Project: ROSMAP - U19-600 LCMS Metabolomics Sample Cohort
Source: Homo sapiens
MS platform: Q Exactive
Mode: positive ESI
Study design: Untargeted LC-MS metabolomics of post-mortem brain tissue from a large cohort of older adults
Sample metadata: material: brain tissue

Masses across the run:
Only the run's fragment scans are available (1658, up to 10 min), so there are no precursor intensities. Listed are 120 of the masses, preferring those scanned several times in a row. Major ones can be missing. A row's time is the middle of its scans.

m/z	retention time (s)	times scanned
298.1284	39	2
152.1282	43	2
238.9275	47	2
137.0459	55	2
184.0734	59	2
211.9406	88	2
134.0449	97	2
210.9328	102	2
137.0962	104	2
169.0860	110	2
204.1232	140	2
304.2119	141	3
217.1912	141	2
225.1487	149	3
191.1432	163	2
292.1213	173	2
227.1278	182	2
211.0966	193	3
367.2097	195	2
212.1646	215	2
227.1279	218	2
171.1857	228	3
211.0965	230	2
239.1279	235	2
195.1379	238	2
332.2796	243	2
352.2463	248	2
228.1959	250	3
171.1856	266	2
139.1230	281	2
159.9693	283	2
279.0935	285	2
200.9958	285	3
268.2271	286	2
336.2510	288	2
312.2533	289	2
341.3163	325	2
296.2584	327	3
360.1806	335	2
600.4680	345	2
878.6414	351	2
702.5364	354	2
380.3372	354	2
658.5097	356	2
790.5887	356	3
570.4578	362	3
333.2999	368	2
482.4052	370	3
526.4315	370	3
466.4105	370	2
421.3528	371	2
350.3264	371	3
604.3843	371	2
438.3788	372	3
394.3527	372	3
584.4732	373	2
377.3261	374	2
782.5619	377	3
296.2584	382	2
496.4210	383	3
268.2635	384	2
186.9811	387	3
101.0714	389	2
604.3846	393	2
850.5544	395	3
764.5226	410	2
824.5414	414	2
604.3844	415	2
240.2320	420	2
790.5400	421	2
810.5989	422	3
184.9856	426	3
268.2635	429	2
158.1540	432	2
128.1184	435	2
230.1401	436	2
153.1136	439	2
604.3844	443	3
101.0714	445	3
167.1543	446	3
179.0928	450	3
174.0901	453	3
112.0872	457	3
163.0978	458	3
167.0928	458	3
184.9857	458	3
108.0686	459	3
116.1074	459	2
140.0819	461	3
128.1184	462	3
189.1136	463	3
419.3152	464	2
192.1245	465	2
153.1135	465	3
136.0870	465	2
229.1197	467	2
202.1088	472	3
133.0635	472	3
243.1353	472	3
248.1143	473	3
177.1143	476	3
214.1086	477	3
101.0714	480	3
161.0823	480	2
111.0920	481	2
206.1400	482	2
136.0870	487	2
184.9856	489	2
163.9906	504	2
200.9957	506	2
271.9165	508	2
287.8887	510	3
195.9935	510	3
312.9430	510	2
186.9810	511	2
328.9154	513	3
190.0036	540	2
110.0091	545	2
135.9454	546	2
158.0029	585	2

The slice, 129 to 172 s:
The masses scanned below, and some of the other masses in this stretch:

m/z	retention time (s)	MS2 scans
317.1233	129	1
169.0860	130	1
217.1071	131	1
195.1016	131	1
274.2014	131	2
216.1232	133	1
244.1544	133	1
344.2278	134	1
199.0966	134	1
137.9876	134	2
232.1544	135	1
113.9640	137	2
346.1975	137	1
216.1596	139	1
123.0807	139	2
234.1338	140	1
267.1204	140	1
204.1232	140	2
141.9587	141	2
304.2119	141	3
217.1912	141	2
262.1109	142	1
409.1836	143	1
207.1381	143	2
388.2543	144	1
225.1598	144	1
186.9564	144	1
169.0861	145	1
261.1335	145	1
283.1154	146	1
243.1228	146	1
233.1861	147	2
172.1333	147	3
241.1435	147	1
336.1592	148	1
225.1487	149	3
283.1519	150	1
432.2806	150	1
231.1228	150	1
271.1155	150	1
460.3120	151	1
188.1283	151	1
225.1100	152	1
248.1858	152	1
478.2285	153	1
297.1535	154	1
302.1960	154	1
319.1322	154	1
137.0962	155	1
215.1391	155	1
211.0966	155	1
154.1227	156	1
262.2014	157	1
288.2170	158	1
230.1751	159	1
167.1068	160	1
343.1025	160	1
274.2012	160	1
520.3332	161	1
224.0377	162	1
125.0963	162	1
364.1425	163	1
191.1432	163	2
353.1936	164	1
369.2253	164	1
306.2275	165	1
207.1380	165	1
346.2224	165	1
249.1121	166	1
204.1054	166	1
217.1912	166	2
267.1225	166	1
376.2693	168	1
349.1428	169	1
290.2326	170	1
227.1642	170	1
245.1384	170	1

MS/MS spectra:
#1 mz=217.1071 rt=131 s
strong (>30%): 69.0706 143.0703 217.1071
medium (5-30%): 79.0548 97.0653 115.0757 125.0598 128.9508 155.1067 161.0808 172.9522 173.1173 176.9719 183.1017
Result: Composition C10H17O5+; not identified further. (p = 0.98).
Fragment ions: 69.0706 = C5H9+ | 79.0548 = C6H7+ | 97.0653 = C6H9O+ | 115.0757 = C6H11O2+ | 125.0598 = C7H9O2+ (loss of C3H8O3) | 143.0703 = C7H11O3+ (loss of C3H6O2) | 155.1067 = C9H15O2+ (loss of CH2O3) | 161.0808 = C7H13O4+ (loss of C3H4O) | 173.1173 = C9H17O3+ (loss of CO2) | 217.1071 = C10H17O5+ precursor

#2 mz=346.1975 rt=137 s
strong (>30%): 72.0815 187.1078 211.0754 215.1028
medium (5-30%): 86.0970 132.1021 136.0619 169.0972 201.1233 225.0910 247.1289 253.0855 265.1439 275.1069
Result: C15H28N3O6+; most likely C15H27N3O6 as [M+H]+. No structure assigned. (p = 0.99). Class: Polypeptides.
Fragment ions: 72.0815 = C4H10N+ | 86.0970 = C5H12N+ | 132.1021 = C6H14NO2+ | 169.0972 = C8H13N2O2+ | 187.1078 = C8H15N2O3+ | 201.1233 = C9H17N2O3+ | 215.1028 = C9H15N2O4+ | 247.1289 = C10H19N2O5+ (loss of C5H9NO)

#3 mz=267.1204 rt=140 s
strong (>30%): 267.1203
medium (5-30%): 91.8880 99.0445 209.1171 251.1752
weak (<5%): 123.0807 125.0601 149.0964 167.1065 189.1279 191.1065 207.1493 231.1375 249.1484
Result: C12H20NaO5+; most likely C12H20O5 as [M+Na]+. No structure assigned. A better scan would help confirm this. (p = 0.70).
Fragment ions: 99.0445 = C5H7O2+ | 123.0807 = C8H11O+ | 125.0601 = C7H9O2+ | 149.0964 = C10H13O+ | 167.1065 = C10H15O2+ | 191.1065 = C12H15O2+ | 209.1171 = C12H17O3+ | 267.1203 = C12H20NaO5+ precursor

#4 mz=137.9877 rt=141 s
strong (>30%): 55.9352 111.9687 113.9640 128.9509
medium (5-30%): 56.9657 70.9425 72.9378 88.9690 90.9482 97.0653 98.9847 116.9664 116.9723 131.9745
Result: Reads as inorganic or metal-containing ion. (p = 0.80)

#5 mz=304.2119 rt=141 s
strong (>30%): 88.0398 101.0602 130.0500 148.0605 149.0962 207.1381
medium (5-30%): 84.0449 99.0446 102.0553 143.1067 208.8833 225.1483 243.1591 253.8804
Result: Ion formula probably C15H30NO5+. (p = 0.52).
Fragment ions: 84.0449 = C4H6NO+ | 88.0398 = C3H6NO2+ | 99.0446 = C5H7O2+ | 101.0602 = C5H9O2+ | 102.0553 = C4H8NO2+ | 130.0500 = C5H8NO3+ | 143.1067 = C8H15O2+ | 148.0605 = C5H10NO4+ | 149.0962 = C10H13O+ | 207.1381 = C13H19O2+ | 225.1483 = C13H21O3+ | 243.1591 = C13H23O4+ (loss of C2H7NO)

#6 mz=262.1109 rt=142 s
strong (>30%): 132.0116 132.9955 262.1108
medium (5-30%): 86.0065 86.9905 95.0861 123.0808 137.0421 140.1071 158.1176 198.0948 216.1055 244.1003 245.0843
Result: C11H20NO4S+; most likely C11H19NO4S as [M+H]+. No structure assigned. (p = 0.93).
Fragment ions: 86.0065 = C3H4NS+ | 86.9905 = C3H3OS+ | 95.0861 = C7H11+ | 123.0808 = C8H11O+ | 132.0116 = C4H6NO2S+ | 132.9955 = C4H5O3S+ | 137.0421 = C8H9S+ | 140.1071 = C8H14NO+ | 158.1176 = C8H16NO2+ | 198.0948 = C10H16NOS+ (loss of CH2O2 + H2O) | 216.1055 = C10H18NO2S+ (loss of CH2O2) | 244.1003 = C11H18NO3S+ (loss of H2O) | 245.0843 = C11H17O4S+ (loss of NH3) | 262.1108 = C11H20NO4S+ precursor
Structure candidates for C11H19NO4S [M+H]+, most likely first: 0.18 O=C(O)CCCCCCC1NC(C(=O)O)CS1 (in silico) | 0.82 other

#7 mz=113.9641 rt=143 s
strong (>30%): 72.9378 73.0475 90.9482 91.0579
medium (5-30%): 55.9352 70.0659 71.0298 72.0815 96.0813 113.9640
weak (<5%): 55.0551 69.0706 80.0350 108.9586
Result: Reads as iron adduct ion (FeC2H4NO+). (p = 0.97)

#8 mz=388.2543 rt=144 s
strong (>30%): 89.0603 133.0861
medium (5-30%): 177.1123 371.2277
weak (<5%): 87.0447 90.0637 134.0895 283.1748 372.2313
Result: Likely Octaethylene glycol, OCCOCCOCCOCCOCCOCCOCCOCCO (C16H34O9, [M+NH4]+). (p = 0.90).
Fragment ions: 89.0603 = C4H9O2+ | 133.0861 = C6H13O3+ | 177.1123 = C8H17O4+ | 371.2277 = C16H35O9+ (loss of NH3)
Structure candidates for C16H34O9 [M+NH4]+, most likely first: 0.90 Octaethylene glycol, OCCOCCOCCOCCOCCOCCOCCOCCO | 0.10 other

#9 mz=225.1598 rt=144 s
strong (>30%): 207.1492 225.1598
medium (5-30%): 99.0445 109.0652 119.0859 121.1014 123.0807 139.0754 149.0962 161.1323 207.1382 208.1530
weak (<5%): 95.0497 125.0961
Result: C12H21N2O2+; most likely C12H20N2O2 as [M+H]+. No structure assigned. (p = 0.97).
Fragment ions: 95.0497 = C6H7O+ | 99.0445 = C5H7O2+ | 109.0652 = C7H9O+ | 119.0859 = C9H11+ | 121.1014 = C9H13+ | 123.0807 = C8H11O+ | 125.0961 = C8H13O+ | 139.0754 = C8H11O2+ (loss of C4H10N2) | 149.0962 = C10H13O+ (loss of C2H8N2O) | 207.1492 = C12H19N2O+ (loss of H2O) | 225.1598 = C12H21N2O2+ precursor

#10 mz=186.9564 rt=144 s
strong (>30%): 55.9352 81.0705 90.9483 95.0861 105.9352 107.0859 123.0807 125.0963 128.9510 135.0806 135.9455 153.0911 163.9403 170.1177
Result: Reads as iron adduct ion (FeC4H5NO4+). (p = 0.88)

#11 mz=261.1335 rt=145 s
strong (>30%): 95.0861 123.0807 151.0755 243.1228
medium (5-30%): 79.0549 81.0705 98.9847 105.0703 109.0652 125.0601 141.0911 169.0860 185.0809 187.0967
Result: C12H21O6+; most likely C12H20O6 as [M+H]+. No structure assigned. (p = 0.80).
Fragment ions: 79.0549 = C6H7+ | 81.0705 = C6H9+ | 95.0861 = C7H11+ | 105.0703 = C8H9+ | 109.0652 = C7H9O+ | 123.0807 = C8H11O+ | 125.0601 = C7H9O2+ | 141.0911 = C8H13O2+ | 151.0755 = C9H11O2+ | 169.0860 = C9H13O3+ (loss of C3H8O3) | 185.0809 = C9H13O4+ (loss of C3H8O2) | 187.0967 = C9H15O4+ (loss of C3H6O2) | 243.1228 = C12H19O5+ (loss of H2O)

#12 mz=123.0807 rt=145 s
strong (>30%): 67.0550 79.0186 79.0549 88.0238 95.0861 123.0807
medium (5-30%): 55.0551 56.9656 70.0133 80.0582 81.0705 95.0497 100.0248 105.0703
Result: C8H11O+; most likely C8H10O as [M+H]+. No structure assigned. (p = 0.86).
Fragment ions: 55.0551 = C4H7+ (loss of C4H4O) | 67.0550 = C5H7+ (loss of C3H4O) | 79.0186 = C5H3O+ (loss of C3H8) | 79.0549 = C6H7+ (loss of C2H4O) | 81.0705 = C6H9+ (loss of C2H2O) | 95.0497 = C6H7O+ (loss of C2H4) | 95.0861 = C7H11+ (loss of CO) | 105.0703 = C8H9+ (loss of H2O) | 123.0807 = C8H11O+ precursor

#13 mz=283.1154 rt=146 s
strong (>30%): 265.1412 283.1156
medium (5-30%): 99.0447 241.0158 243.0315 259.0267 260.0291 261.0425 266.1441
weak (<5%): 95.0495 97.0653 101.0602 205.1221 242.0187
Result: Elutes with scan 11, and the two masses fit one molecule, C12H20O6, as [M+H]+ there and [M+Na]+ here. That would make the ion C12H20NaO6+.

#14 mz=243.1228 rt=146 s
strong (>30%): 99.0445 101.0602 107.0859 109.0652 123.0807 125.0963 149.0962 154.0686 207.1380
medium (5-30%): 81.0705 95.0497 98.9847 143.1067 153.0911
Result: C12H19O5+; most likely C12H18O5 as [M+H]+. No structure assigned. (p = 0.84).
Fragment ions: 81.0705 = C6H9+ | 95.0497 = C6H7O+ | 99.0445 = C5H7O2+ | 101.0602 = C5H9O2+ | 107.0859 = C8H11+ | 109.0652 = C7H9O+ | 123.0807 = C8H11O+ | 125.0963 = C8H13O+ | 143.1067 = C8H15O2+ | 149.0962 = C10H13O+ (loss of C2H6O4) | 153.0911 = C9H13O2+ (loss of C3H6O3)

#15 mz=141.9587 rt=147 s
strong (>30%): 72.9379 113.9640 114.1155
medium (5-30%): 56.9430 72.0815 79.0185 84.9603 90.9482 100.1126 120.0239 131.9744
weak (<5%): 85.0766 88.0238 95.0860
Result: Reads as inorganic or metal-containing ion. (p = 0.80)

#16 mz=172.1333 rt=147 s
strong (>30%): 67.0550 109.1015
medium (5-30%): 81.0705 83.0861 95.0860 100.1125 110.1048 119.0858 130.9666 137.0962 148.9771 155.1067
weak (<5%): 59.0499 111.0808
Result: C9H18NO2+; most likely C9H14O2 as [M+NH4]+. No structure assigned. (p = 0.88).
Fragment ions: 59.0499 = C3H7O+ | 67.0550 = C5H7+ | 81.0705 = C6H9+ (loss of C3H9NO2) | 83.0861 = C6H11+ (loss of C3H7NO2) | 95.0860 = C7H11+ (loss of C2H7NO2) | 109.1015 = C8H13+ (loss of CH5NO2) | 111.0808 = C7H11O+ (loss of C2H7NO) | 119.0858 = C9H11+ (loss of 2 H2O + NH3) | 137.0962 = C9H13O+ (loss of H2O + NH3) | 155.1067 = C9H15O2+ (loss of NH3)

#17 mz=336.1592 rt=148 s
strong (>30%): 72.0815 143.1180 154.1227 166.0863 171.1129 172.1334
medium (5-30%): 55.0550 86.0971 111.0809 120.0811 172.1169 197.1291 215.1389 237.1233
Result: Ion formula probably C13H26N3O5S+. The call may need more than this one scan. (p = 0.59).
Fragment ions: 55.0550 = C4H7+ | 72.0815 = C4H10N+ | 86.0971 = C5H12N+ | 111.0809 = C7H11O+ | 120.0811 = C8H10N+ | 143.1180 = C7H15N2O+ | 154.1227 = C9H16NO+ | 166.0863 = C9H12NO2+ | 171.1129 = C8H15N2O2+ | 172.1334 = C9H18NO2+ | 197.1291 = C10H17N2O2+ | 215.1389 = C10H19N2O3+ | 237.1233 = C12H17N2O3+

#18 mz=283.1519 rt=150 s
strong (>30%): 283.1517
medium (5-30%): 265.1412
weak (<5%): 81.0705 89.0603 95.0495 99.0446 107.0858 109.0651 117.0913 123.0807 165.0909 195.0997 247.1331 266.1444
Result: C13H24NaO5+; most likely C13H24O5 as [M+Na]+. No structure assigned. A better scan would help confirm this. (p = 0.78).
Fragment ions: 81.0705 = C6H9+ | 89.0603 = C4H9O2+ | 95.0495 = C6H7O+ | 99.0446 = C5H7O2+ | 107.0858 = C8H11+ | 109.0651 = C7H9O+ | 117.0913 = C6H13O2+ | 123.0807 = C8H11O+ | 165.0909 = C10H13O2+ | 195.0997 = C9H16NaO3+ (loss of C4H8O2) | 265.1412 = C13H22NaO4+ (loss of H2O) | 283.1517 = C13H24NaO5+ precursor

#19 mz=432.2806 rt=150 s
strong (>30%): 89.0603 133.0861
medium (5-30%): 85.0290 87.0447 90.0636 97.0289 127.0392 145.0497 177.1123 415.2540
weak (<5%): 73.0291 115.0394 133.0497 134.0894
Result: Tentatively Nonaethylene glycol, OCCOCCOCCOCCOCCOCCOCCOCCOCCO (C18H38O10, [M+NH4]+). (p = 0.68).
Fragment ions: 73.0291 = C3H5O2+ | 85.0290 = C4H5O2+ | 87.0447 = C4H7O2+ | 89.0603 = C4H9O2+ | 97.0289 = C5H5O2+ | 115.0394 = C5H7O3+ | 127.0392 = C6H7O3+ | 133.0861 = C6H13O3+ | 145.0497 = C6H9O4+ | 177.1123 = C8H17O4+ | 415.2540 = C18H39O10+ (loss of NH3)
Structure candidates for C18H38O10 [M+NH4]+, most likely first: 0.68 Nonaethylene glycol, OCCOCCOCCOCCOCCOCCOCCOCCOCCO | 0.32 other

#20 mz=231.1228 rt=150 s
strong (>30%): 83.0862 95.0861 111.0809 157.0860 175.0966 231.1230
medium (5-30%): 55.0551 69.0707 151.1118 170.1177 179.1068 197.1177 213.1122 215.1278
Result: C11H19O5+; most likely C11H18O5 as [M+H]+. No structure assigned. (p = 0.89).
Fragment ions: 55.0551 = C4H7+ | 69.0707 = C5H9+ | 83.0862 = C6H11+ | 95.0861 = C7H11+ | 111.0809 = C7H11O+ | 151.1118 = C10H15O+ (loss of CH4O4) | 157.0860 = C8H13O3+ (loss of C3H6O2) | 175.0966 = C8H15O4+ (loss of C3H4O) | 213.1122 = C11H17O4+ (loss of H2O) | 231.1230 = C11H19O5+ precursor
Structure candidates for C11H18O5 [M+H]+, most likely first: 0.19 8-(oxiran-2-ylmethoxy)-8-oxooctanoic acid, O=C(O)CCCCCCC(=O)OCC1CO1 | 0.81 other

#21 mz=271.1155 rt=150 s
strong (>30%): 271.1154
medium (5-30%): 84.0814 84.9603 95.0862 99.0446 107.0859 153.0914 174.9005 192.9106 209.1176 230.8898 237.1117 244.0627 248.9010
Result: Low-mass fragments fit 107.0859 C8H11+, 99.0446 C5H7O2+, 95.0862 C7H11+, 84.0814 C5H10N+.

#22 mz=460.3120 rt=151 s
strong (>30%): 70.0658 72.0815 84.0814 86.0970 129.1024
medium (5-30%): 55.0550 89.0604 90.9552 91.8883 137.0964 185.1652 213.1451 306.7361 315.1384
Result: Low-mass fragments fit 137.0964 C9H13O+, 129.1024 C6H13N2O+, 86.0970 C5H12N+, 84.0814 C5H10N+.

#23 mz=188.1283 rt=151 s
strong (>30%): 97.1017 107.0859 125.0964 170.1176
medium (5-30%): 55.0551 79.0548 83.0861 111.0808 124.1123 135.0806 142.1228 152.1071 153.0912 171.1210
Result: Tentatively 9-amino-9-oxononanoic acid, NC(=O)CCCCCCCC(=O)O (C9H17NO3, [M+H]+). (p = 0.52). Class: Fatty Acyls.
Fragment ions: 55.0551 = C4H7+ | 79.0548 = C6H7+ | 83.0861 = C6H11+ | 97.1017 = C7H13+ (loss of C2H5NO3) | 107.0859 = C8H11+ | 111.0808 = C7H11O+ (loss of C2H7NO2) | 124.1123 = C8H14N+ (loss of CH2O2 + H2O) | 125.0964 = C8H13O+ (loss of CH5NO2) | 135.0806 = C9H11O+ (loss of 2 H2O + NH3) | 142.1228 = C8H16NO+ (loss of CH2O2) | 152.1071 = C9H14NO+ (loss of 2 H2O) | 153.0912 = C9H13O2+ (loss of H2O + NH3) | 170.1176 = C9H16NO2+ (loss of H2O)
Structure candidates for C9H17NO3 [M+H]+, most likely first: 0.52 9-amino-9-oxononanoic acid, NC(=O)CCCCCCCC(=O)O | 0.07 8-amino-7-oxononanoic acid, CC(N)C(=O)CCCCCC(=O)O | 0.05 8-amino-2-methyl-8-oxooctanoic acid, CC(CCCCCC(N)=O)C(=O)O | 0.36 other

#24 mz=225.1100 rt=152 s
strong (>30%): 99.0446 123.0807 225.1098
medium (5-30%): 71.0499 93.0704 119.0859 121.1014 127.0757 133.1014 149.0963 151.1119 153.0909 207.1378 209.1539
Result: C10H18NaO4+; most likely C10H18O4 as [M+Na]+. No structure assigned. This ion alone may not settle the call. (p = 0.74).
Fragment ions: 71.0499 = C4H7O+ | 93.0704 = C7H9+ | 99.0446 = C5H7O2+ | 119.0859 = C9H11+ | 121.1014 = C9H13+ | 123.0807 = C8H11O+ | 127.0757 = C7H11O2+ (loss of C3H7NaO2) | 133.1014 = C10H13+ | 149.0963 = C10H13O+ | 151.1119 = C10H15O+ | 153.0909 = C9H13O2+ | 225.1098 = C10H18NaO4+ precursor

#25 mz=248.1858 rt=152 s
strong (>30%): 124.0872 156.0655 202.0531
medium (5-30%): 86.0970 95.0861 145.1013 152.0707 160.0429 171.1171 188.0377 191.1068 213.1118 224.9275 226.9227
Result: Ion formula probably C12H26NO4+. This ion alone may not settle the call. Some main peaks are unassigned, so the spectrum may be mixed.

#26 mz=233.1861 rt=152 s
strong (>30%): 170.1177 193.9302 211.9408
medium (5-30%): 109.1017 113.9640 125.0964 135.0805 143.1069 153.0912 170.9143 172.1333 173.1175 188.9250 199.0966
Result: Ion formula probably C11H25N2O3+. This ion alone may not settle the call. Some main peaks are unassigned, so the spectrum may be mixed.

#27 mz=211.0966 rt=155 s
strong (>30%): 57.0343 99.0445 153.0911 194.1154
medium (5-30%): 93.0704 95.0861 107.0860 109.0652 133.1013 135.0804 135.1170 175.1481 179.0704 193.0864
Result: C11H15O4+; most likely C11H14O4 as [M+H]+. No structure assigned. (p = 0.90).
Fragment ions: 57.0343 = C3H5O+ | 93.0704 = C7H9+ | 95.0861 = C7H11+ | 99.0445 = C5H7O2+ | 107.0860 = C8H11+ | 109.0652 = C7H9O+ | 133.1013 = C10H13+ (loss of CH2O4) | 135.0804 = C9H11O+ (loss of C2H4O3) | 153.0911 = C9H13O2+ (loss of C2H2O2) | 179.0704 = C10H11O3+ (loss of CH4O) | 193.0864 = C11H13O3+ (loss of H2O)

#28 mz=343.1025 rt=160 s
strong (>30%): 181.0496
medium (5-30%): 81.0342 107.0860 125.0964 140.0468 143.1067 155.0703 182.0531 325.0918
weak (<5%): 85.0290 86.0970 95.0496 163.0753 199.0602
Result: Composition C15H19O9+; not identified further. (p = 0.98).
Fragment ions: 81.0342 = C5H5O+ | 95.0496 = C6H7O+ | 107.0860 = C8H11+ | 125.0964 = C8H13O+ | 143.1067 = C8H15O2+ | 155.0703 = C8H11O3+ | 163.0753 = C10H11O2+ | 181.0496 = C9H9O4+ | 199.0602 = C9H11O5+ | 325.0918 = C15H17O8+ (loss of H2O)

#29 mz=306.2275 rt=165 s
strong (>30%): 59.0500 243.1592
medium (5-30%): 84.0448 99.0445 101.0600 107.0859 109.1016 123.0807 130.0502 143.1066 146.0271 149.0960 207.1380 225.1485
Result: Composition C15H32NO5+; not identified further. (p = 0.95).
Fragment ions: 59.0500 = C3H7O+ | 99.0445 = C5H7O2+ | 101.0600 = C5H9O2+ | 107.0859 = C8H11+ | 109.1016 = C8H13+ | 123.0807 = C8H11O+ | 143.1066 = C8H15O2+ | 149.0960 = C10H13O+ | 207.1380 = C13H19O2+ | 225.1485 = C13H21O3+ | 243.1592 = C13H23O4+

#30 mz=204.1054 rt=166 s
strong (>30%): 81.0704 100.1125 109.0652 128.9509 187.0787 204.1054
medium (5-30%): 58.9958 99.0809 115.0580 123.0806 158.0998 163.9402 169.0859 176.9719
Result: C9H18NO2S+; most likely C9H17NO2S as [M+H]+. No structure assigned. (p = 0.96).
Fragment ions: 58.9958 = C2H3S+ | 81.0704 = C6H9+ | 99.0809 = C6H11O+ | 100.1125 = C6H14N+ | 109.0652 = C7H9O+ | 115.0580 = C6H11S+ (loss of C3H7NO2) | 123.0806 = C8H11O+ | 158.0998 = C8H16NS+ (loss of CH2O2) | 187.0787 = C9H15O2S+ (loss of NH3) | 204.1054 = C9H18NO2S+ precursor
Structure candidates for C9H17NO2S [M+H]+, most likely first: 0.23 2-pentyl-1,3-thiazolidine-4-carboxylic acid, CCCCCC1NC(C(=O)O)CS1 | 0.19 2-pentan-2-yl-1,3-thiazolidine-4-carboxylic acid, CCCC(C)C1NC(C(=O)O)CS1 | 0.58 other

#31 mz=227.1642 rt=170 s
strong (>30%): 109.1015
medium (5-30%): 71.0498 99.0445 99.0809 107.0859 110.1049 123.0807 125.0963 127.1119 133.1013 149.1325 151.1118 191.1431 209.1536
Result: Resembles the [M+H]+ spectrum of 6-[(2Z)-pent-2-en-1-yl]oxan-2-one (CCC=CCC1CCCC(=O)O1, m/z 169.1223); the precursor differs by +C3H6O. So [M+H]+ of C13H22O3. The scaffold is a hypothesis.
Fragment ions: 71.0498 = C4H7O+ | 99.0445 = C5H7O2+ | 107.0859 = C8H11+ | 109.1015 = C8H13+ | 123.0807 = C8H11O+ | 125.0963 = C8H13O+ | 127.1119 = C8H15O+ | 133.1013 = C10H13+ | 151.1118 = C10H15O+ (loss of C3H8O2) | 191.1431 = C13H19O+ (loss of 2 H2O) | 209.1536 = C13H21O2+ (loss of H2O)

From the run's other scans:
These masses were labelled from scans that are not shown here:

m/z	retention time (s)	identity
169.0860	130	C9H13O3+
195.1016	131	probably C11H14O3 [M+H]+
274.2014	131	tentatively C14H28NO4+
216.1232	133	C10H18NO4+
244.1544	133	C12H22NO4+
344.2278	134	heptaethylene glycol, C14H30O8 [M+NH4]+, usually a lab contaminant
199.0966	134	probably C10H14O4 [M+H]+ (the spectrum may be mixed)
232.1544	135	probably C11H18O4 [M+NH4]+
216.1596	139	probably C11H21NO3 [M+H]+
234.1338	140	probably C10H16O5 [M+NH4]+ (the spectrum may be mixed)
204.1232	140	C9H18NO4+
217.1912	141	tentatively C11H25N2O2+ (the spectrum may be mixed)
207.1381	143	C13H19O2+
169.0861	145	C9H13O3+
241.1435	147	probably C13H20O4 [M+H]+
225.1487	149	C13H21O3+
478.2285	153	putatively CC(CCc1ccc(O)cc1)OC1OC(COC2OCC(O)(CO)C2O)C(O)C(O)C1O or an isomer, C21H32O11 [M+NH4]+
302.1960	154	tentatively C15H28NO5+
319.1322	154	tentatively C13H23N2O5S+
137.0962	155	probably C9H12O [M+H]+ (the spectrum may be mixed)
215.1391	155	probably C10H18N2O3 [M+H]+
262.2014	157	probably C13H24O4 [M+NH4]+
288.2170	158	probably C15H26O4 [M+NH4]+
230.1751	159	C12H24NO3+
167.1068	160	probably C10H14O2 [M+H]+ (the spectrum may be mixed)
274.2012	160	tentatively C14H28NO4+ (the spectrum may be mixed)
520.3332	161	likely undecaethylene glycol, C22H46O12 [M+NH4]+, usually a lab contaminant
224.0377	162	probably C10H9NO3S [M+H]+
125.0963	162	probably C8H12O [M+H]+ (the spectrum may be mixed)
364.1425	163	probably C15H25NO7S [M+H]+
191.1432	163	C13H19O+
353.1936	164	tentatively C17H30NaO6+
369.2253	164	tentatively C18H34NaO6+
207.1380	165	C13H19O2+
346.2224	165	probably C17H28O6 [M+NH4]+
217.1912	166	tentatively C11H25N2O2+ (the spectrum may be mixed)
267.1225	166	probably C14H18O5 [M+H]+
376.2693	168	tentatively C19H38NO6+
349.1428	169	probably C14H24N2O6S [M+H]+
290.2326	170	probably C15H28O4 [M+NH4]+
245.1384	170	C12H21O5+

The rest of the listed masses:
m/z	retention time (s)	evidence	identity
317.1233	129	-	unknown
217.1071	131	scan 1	C10H17O5+
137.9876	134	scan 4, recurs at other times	probably an inorganic or metal-containing ion (perhaps background, or a peak's tail)
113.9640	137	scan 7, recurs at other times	probably an iron adduct ion (perhaps background, or a peak's tail)
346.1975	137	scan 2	probably C15H27N3O6 [M+H]+
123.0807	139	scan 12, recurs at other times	probably C8H10O [M+H]+ (perhaps background, or a peak's tail)
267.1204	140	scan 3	probably C12H20O5 [M+Na]+
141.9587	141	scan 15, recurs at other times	probably an inorganic or metal-containing ion (perhaps background, or a peak's tail)
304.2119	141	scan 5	tentatively C15H30NO5+
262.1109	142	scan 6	probably C11H19NO4S [M+H]+
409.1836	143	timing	probably [M+K]+ of the molecule that gives 388.2543 (likely Octaethylene glycol), usually a lab contaminant
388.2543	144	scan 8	likely Octaethylene glycol, C16H34O9 [M+NH4]+, usually a lab contaminant
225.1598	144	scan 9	probably C12H20N2O2 [M+H]+
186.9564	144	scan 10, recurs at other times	probably an iron adduct ion (perhaps background, or a peak's tail)
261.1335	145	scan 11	probably C12H20O6 [M+H]+
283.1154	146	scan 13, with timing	probably [M+Na]+ of the molecule that gives 261.1335 (C12H20O6)
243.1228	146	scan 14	probably C12H18O5 [M+H]+
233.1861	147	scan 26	tentatively C11H25N2O3+ (the spectrum may be mixed)
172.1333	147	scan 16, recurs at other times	probably C9H14O2 [M+NH4]+ (perhaps background, or a peak's tail)
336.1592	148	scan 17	tentatively C13H26N3O5S+
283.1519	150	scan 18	probably C13H24O5 [M+Na]+
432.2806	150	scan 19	tentatively Nonaethylene glycol, C18H38O10 [M+NH4]+, usually a lab contaminant
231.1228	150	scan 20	probably C11H18O5 [M+H]+
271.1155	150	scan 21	unknown
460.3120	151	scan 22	unknown
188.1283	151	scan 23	tentatively 9-amino-9-oxononanoic acid, C9H17NO3 [M+H]+
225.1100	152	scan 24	probably C10H18O4 [M+Na]+
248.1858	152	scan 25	tentatively C12H26NO4+ (the spectrum may be mixed)
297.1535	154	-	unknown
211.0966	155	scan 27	probably C11H14O4 [M+H]+
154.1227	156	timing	probably [M+NH4]+ of the molecule that gives 137.0962 (C9H12O)
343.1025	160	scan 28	C15H19O9+
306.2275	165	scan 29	C15H32NO5+
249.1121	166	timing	probably [M+H-H2O]+ of the molecule that gives 267.1225 (C14H18O5)
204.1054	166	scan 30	probably C9H17NO2S [M+H]+
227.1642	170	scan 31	probably C13H22O3 [M+H]+

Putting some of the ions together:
- At 144 s, 2 masses probably come from one molecule, likely Octaethylene glycol (C16H34O9), usually a lab contaminant: 388.2543 [M+NH4]+ and 409.1836 [M+K]+.
- At 145 s, 2 masses probably come from one molecule, C12H20O6: 261.1335 [M+H]+ and 283.1154 [M+Na]+.
- At 155 s, 2 masses probably come from one molecule, C9H12O: 137.0962 [M+H]+ and 154.1227 [M+NH4]+.
- At 166 s, 2 masses probably come from one molecule, C14H18O5: 267.1225 [M+H]+ and 249.1121 [M+H-H2O]+.